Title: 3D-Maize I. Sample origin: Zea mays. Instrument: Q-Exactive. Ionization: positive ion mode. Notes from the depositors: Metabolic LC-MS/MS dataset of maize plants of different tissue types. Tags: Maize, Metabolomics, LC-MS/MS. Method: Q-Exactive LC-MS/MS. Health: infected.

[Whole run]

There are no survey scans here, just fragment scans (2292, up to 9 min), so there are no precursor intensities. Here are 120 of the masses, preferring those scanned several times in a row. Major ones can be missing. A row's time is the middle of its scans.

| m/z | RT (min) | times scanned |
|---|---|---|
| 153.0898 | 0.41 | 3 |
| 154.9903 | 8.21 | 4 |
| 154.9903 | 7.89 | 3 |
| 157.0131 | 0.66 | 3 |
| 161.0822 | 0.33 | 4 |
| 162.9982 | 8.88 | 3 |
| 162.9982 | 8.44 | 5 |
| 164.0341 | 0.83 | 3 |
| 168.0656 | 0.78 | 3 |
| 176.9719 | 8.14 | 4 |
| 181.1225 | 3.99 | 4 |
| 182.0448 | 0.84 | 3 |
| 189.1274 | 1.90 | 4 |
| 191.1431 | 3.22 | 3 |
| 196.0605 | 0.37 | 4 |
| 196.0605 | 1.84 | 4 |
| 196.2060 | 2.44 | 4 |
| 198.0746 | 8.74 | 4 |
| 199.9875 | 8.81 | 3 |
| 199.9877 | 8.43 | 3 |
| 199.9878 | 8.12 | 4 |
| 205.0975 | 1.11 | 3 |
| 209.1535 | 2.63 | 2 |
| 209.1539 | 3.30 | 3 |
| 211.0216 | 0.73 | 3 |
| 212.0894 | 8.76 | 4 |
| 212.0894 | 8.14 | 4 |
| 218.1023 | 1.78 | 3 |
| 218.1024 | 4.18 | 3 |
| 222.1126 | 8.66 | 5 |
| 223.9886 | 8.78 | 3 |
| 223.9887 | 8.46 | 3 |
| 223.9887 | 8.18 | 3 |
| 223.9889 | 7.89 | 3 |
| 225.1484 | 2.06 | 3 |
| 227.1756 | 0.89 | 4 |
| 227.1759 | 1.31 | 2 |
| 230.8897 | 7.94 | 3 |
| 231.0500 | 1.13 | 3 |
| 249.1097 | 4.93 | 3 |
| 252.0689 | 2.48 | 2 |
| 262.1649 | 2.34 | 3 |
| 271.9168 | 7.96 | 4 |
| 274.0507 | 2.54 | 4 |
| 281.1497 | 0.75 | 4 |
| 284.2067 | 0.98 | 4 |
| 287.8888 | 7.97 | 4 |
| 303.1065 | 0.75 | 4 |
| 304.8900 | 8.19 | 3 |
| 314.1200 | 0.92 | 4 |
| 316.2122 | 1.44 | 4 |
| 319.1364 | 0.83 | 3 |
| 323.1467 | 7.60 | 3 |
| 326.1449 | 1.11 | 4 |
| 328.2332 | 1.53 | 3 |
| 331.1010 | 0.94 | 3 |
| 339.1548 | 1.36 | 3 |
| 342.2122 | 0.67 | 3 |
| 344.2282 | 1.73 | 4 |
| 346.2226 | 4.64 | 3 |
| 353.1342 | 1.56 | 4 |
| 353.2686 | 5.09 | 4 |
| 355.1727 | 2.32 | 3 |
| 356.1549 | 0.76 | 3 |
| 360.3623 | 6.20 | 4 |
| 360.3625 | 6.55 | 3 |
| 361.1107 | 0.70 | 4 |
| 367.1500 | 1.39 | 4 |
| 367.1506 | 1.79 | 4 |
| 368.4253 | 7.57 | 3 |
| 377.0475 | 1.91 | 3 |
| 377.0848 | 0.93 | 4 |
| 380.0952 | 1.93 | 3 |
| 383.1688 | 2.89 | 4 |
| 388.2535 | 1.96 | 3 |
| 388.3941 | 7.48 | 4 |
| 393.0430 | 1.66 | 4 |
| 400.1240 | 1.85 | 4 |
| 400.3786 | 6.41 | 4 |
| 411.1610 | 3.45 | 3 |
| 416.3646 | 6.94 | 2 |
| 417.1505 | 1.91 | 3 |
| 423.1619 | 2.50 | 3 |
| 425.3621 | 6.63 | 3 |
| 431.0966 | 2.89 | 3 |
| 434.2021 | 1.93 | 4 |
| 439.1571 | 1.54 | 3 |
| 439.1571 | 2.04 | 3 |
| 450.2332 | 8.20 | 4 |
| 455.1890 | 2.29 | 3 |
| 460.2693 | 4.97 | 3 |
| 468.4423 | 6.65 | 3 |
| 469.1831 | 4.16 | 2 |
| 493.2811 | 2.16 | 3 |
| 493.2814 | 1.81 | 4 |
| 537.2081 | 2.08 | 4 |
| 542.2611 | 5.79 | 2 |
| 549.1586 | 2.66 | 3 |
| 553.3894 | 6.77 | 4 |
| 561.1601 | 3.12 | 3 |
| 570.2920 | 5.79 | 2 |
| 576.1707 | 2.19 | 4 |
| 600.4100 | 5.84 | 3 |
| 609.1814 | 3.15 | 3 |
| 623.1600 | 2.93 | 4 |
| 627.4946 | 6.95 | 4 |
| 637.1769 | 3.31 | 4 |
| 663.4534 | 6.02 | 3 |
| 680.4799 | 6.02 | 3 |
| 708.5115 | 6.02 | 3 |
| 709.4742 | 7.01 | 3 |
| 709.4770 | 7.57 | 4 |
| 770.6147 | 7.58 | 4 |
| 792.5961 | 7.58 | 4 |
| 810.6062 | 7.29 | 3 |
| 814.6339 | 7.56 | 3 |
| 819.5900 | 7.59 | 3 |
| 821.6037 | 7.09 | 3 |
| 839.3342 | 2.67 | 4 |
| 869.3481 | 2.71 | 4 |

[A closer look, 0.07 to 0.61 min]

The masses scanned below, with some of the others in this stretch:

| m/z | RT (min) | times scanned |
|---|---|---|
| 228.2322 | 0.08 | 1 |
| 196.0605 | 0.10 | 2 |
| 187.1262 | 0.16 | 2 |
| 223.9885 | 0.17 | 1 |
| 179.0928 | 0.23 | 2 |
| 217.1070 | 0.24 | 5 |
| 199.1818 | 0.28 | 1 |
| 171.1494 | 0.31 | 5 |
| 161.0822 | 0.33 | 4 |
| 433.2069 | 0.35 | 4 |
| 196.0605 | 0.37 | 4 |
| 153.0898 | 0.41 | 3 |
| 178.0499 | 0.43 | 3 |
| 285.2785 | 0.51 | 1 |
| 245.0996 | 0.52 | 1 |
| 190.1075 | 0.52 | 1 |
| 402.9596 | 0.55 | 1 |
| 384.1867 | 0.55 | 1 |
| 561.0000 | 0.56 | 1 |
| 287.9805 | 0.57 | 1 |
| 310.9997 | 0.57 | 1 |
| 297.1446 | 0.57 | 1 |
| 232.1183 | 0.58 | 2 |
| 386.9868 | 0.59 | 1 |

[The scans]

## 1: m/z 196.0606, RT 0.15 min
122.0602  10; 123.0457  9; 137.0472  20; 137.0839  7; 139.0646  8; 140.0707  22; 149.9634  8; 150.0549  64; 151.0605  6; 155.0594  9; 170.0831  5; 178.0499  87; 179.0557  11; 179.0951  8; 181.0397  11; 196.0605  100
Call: Likely formula C9H9NO4 ([M+H]+, ion C9H10NO4+).
Fragment ions: 122.0602: C7H8NO+ (C2H2O3 lost) | 137.0472: C7H7NO2+• | 140.0707: C7H10NO2+ (C2O2 lost) | 150.0549: C8H8NO2+ (CH2O2 lost) | 178.0499: C9H8NO3+ (H2O lost) | 196.0605: C9H10NO4+ precursor
Ranked candidates for C9H9NO4 [M+H]+: 0.37 2-Hydroxy-7-methoxy-2H-1,4-benzoxazin-3(4H)-one, COc1ccc2c(c1)OC(O)C(=O)N2 | 0.63 something else

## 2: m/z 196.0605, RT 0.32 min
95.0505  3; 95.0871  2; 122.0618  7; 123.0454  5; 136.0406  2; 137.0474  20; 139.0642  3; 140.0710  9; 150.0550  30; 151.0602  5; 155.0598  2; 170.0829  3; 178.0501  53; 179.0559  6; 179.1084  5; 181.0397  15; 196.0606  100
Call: Likely formula C9H9NO4 ([M+H]+, ion C9H10NO4+).
Fragment ions: 137.0474: C7H7NO2+• | 140.0710: C7H10NO2+ (C2O2 lost) | 150.0550: C8H8NO2+ (CH2O2 lost) | 178.0501: C9H8NO3+ (H2O lost) | 196.0606: C9H10NO4+ precursor
Ranked candidates for C9H9NO4 [M+H]+: 0.37 2-Hydroxy-7-methoxy-2H-1,4-benzoxazin-3(4H)-one, COc1ccc2c(c1)OC(O)C(=O)N2 | 0.63 something else

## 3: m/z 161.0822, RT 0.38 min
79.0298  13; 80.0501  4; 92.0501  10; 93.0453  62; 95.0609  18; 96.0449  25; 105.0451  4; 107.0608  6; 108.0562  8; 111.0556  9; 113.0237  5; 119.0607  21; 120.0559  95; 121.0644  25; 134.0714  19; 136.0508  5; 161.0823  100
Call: Ion formula C8H9N4+; adduct and structure open.
Fragment ions: 79.0298: C4H3N2+ (C4H6N2 lost) | 80.0501: C5H6N+ (C3H3N3 lost) | 92.0501: C6H6N+ (C2H3N3 lost) | 93.0453: C5H5N2+ (C3H4N2 lost) | 95.0609: C5H7N2+ (C3H2N2 lost) | 105.0451: C6H5N2+ (C2H4N2 lost) | 107.0608: C6H7N2+ (C2H2N2 lost) | 108.0562: C5H6N3+ (C3H3N lost) | 119.0607: C7H7N2+ (CH2N2 lost) | 120.0559: C6H6N3+ (C2H3N lost) | 121.0644: C6H7N3+• | 134.0714: C7H8N3+ (HCN lost) | 161.0823: C8H9N4+ precursor

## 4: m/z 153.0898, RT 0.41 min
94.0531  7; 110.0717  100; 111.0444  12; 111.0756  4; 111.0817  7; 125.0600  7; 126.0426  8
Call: Likely formula C9H12O2 ([M+H]+, ion C9H13O2+).

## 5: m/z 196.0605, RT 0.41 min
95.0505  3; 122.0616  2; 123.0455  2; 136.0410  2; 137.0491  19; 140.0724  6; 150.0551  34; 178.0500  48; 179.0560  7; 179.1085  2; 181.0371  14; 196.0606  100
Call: Likely formula C9H9NO4 ([M+H]+, ion C9H10NO4+).
Fragment ions: 150.0551: C8H8NO2+ (CH2O2 lost) | 178.0500: C9H8NO3+ (H2O lost) | 181.0371: C8H7NO4+• | 196.0606: C9H10NO4+ precursor
Ranked candidates for C9H9NO4 [M+H]+: 0.37 2-Hydroxy-7-methoxy-2H-1,4-benzoxazin-3(4H)-one, COc1ccc2c(c1)OC(O)C(=O)N2 | 0.63 something else

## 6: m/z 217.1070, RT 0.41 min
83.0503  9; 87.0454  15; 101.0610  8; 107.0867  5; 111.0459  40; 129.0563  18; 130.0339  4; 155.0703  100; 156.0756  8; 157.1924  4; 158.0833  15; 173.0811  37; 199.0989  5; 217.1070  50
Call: Best ion formula, uncertain: C9H14N4NaO+. This scan alone may not settle the call.

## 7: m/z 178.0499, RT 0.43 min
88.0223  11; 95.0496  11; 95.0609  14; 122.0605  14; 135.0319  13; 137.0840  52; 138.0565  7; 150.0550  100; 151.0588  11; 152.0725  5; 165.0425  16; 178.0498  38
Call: Best ion formula, uncertain: C9H8NO3+.
Fragment ions: 95.0496: C6H7O+ (C3HNO2 lost) | 122.0605: C7H8NO+ (C2O2 lost) | 135.0319: C7H5NO2+• | 150.0550: C8H8NO2+ (CO lost) | 165.0425: C8H7NO3+• | 178.0498: C9H8NO3+ precursor
Ranked candidates: 0.09 5-Methoxyisatin, COc1ccc2c(c1)C(=O)C(=O)N2 as [M+H]+ | 0.09 2-Hydroxy-7-methoxy-2H-1,4-benzoxazin-3(4H)-one, COc1ccc2c(c1)OC(O)C(=O)N2 as [M+H-H2O]+ | 0.82 something else

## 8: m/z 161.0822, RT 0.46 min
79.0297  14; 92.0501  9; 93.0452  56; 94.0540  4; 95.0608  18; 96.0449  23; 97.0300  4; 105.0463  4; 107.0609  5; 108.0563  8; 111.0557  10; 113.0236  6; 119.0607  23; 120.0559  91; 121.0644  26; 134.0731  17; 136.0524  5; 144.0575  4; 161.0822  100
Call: Ion formula C8H9N4+; adduct and structure open.
Fragment ions: 79.0297: C4H3N2+ (C4H6N2 lost) | 92.0501: C6H6N+ (C2H3N3 lost) | 93.0452: C5H5N2+ (C3H4N2 lost) | 95.0608: C5H7N2+ (C3H2N2 lost) | 107.0609: C6H7N2+ (C2H2N2 lost) | 108.0563: C5H6N3+ (C3H3N lost) | 119.0607: C7H7N2+ (CH2N2 lost) | 120.0559: C6H6N3+ (C2H3N lost) | 121.0644: C6H7N3+• | 161.0822: C8H9N4+ precursor

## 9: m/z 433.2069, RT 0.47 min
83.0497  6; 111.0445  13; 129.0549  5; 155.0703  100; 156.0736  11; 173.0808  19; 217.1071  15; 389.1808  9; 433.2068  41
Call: Tentatively 1,4,7,14,17,20-hexaoxacyclohexacosane-8,13,21,26-tetrone, O=C1CCCCC(=O)OCCOCCOC(=O)CCCCC(=O)OCCOCCO1 (C20H32O10, [M+H]+). Likely class: Carboxylic acids and derivatives.
Fragment ions: 83.0497: C5H7O+ | 111.0445: C6H7O2+ | 129.0549: C6H9O3+ | 155.0703: C8H11O3+ | 173.0808: C8H13O4+ | 217.1071: C10H17O5+ | 389.1808: C18H29O9+ (C2H4O lost) | 433.2068: C20H33O10+ precursor
Ranked candidates for C20H32O10 [M+H]+: 0.67 1,4,7,14,17,20-hexaoxacyclohexacosane-8,13,21,26-tetrone, O=C1CCCCC(=O)OCCOCCOC(=O)CCCCC(=O)OCCOCCO1 | 0.33 something else

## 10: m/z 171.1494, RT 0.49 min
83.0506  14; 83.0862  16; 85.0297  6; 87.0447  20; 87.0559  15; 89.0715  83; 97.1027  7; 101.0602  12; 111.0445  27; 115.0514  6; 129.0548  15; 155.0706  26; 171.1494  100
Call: Best ion formula, uncertain: C9H19N2O+.

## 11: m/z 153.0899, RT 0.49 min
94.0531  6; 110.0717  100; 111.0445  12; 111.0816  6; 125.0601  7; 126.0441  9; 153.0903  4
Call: Reads as inorganic or metal-containing ion. This scan alone may not settle the call.

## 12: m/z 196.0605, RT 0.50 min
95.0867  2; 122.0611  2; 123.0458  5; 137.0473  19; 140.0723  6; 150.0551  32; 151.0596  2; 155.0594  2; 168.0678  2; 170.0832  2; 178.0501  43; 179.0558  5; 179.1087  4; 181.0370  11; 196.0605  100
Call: Likely formula C9H9NO4 ([M+H]+, ion C9H10NO4+). This scan alone may not settle the call.
Fragment ions: 122.0611: C7H8NO+ (C2H2O3 lost) | 137.0473: C7H7NO2+• | 150.0551: C8H8NO2+ (CH2O2 lost) | 178.0501: C9H8NO3+ (H2O lost) | 181.0370: C8H7NO4+• | 196.0605: C9H10NO4+ precursor
Ranked candidates for C9H9NO4 [M+H]+: 0.34 2-Hydroxy-7-methoxy-2H-1,4-benzoxazin-3(4H)-one, COc1ccc2c(c1)OC(O)C(=O)N2 | 0.66 something else

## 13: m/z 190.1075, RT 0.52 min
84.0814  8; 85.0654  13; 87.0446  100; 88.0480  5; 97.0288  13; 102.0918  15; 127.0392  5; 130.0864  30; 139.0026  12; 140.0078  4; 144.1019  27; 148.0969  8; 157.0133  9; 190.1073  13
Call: Ion formula C8H16NO4+; adduct and structure open.
Fragment ions: 84.0814: C5H10N+ | 85.0654: C5H9O+ | 87.0446: C4H7O2+ | 97.0288: C5H5O2+ | 102.0918: C5H12NO+ (C3H4O3 lost) | 127.0392: C6H7O3+ | 130.0864: C6H12NO2+ (C2H4O2 lost) | 144.1019: C7H14NO2+ (CH2O2 lost) | 148.0969: C6H14NO3+ (C2H2O lost) | 190.1073: C8H16NO4+ precursor

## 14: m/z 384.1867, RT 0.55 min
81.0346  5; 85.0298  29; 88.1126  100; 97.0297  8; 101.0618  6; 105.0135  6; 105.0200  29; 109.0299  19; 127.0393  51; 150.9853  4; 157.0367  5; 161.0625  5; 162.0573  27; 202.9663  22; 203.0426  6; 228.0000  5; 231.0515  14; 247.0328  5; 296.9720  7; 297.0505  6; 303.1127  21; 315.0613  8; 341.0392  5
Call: Best ion formula, uncertain: C15H30NO10+. This scan alone may not settle the call.

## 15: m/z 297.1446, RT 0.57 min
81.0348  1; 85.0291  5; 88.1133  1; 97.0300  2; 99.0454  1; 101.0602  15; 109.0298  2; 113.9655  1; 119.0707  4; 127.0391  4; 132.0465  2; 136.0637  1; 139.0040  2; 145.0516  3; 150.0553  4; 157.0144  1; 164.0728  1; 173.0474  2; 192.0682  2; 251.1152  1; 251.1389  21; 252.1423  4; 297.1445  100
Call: Best ion formula, uncertain: C14H21N2O5+.
Fragment ions: 85.0291: C4H5O2+ | 101.0602: C5H9O2+ | 119.0707: C5H11O3+ | 127.0391: C6H7O3+ | 145.0516: C9H7NO+• | 150.0553: C8H8NO2+ | 157.0144: C6H5O5+ | 251.1389: C13H19N2O3+ (CH2O2 lost) | 297.1445: C14H21N2O5+ precursor
Ranked candidates for C14H20N2O5 [M+H]+: 0.06 CCCCCNC(Cc1ccc(O)c([N+](=O)[O-])c1)C(=O)O (in silico) | 0.04 CCCC(C)NC(Cc1ccc(O)c([N+](=O)[O-])c1)C(=O)O | 0.90 something else

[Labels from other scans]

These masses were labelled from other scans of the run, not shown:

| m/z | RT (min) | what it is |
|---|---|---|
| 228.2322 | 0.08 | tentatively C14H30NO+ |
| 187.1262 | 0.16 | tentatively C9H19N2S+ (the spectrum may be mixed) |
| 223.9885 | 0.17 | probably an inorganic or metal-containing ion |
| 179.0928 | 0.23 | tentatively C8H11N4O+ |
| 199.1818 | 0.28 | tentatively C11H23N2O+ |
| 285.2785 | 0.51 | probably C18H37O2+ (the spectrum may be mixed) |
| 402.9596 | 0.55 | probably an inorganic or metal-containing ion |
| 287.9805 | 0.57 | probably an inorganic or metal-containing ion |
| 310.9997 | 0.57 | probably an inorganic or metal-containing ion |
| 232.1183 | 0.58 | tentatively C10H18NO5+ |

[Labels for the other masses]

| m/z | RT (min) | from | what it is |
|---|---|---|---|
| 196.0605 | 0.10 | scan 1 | probably C9H9NO4 [M+H]+ |
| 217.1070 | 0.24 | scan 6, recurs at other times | tentatively C9H14N4NaO+ (perhaps background, or a peak's tail) |
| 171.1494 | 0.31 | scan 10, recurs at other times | tentatively C9H19N2O+ (perhaps background, or a peak's tail) |
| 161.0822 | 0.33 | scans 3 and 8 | C8H9N4+ |
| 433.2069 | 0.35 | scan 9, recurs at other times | tentatively 1,4,7,14,17,20-hexaoxacyclohexacosane-8,13,21,26-tetrone, C20H32O10 [M+H]+, usually a lab contaminant (perhaps background, or a peak's tail) |
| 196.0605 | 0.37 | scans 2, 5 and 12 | probably C9H9NO4 [M+H]+ |
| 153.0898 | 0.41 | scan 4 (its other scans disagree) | probably C9H12O2 [M+H]+ |
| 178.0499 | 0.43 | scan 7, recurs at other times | tentatively C9H8NO3+ (perhaps background, or a peak's tail) |
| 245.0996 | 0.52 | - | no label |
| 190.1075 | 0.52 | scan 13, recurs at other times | C8H16NO4+ (perhaps background, or a peak's tail) |
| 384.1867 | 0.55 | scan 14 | tentatively C15H30NO10+ |
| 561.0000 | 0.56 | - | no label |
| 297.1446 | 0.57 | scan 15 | tentatively C14H21N2O5+ |
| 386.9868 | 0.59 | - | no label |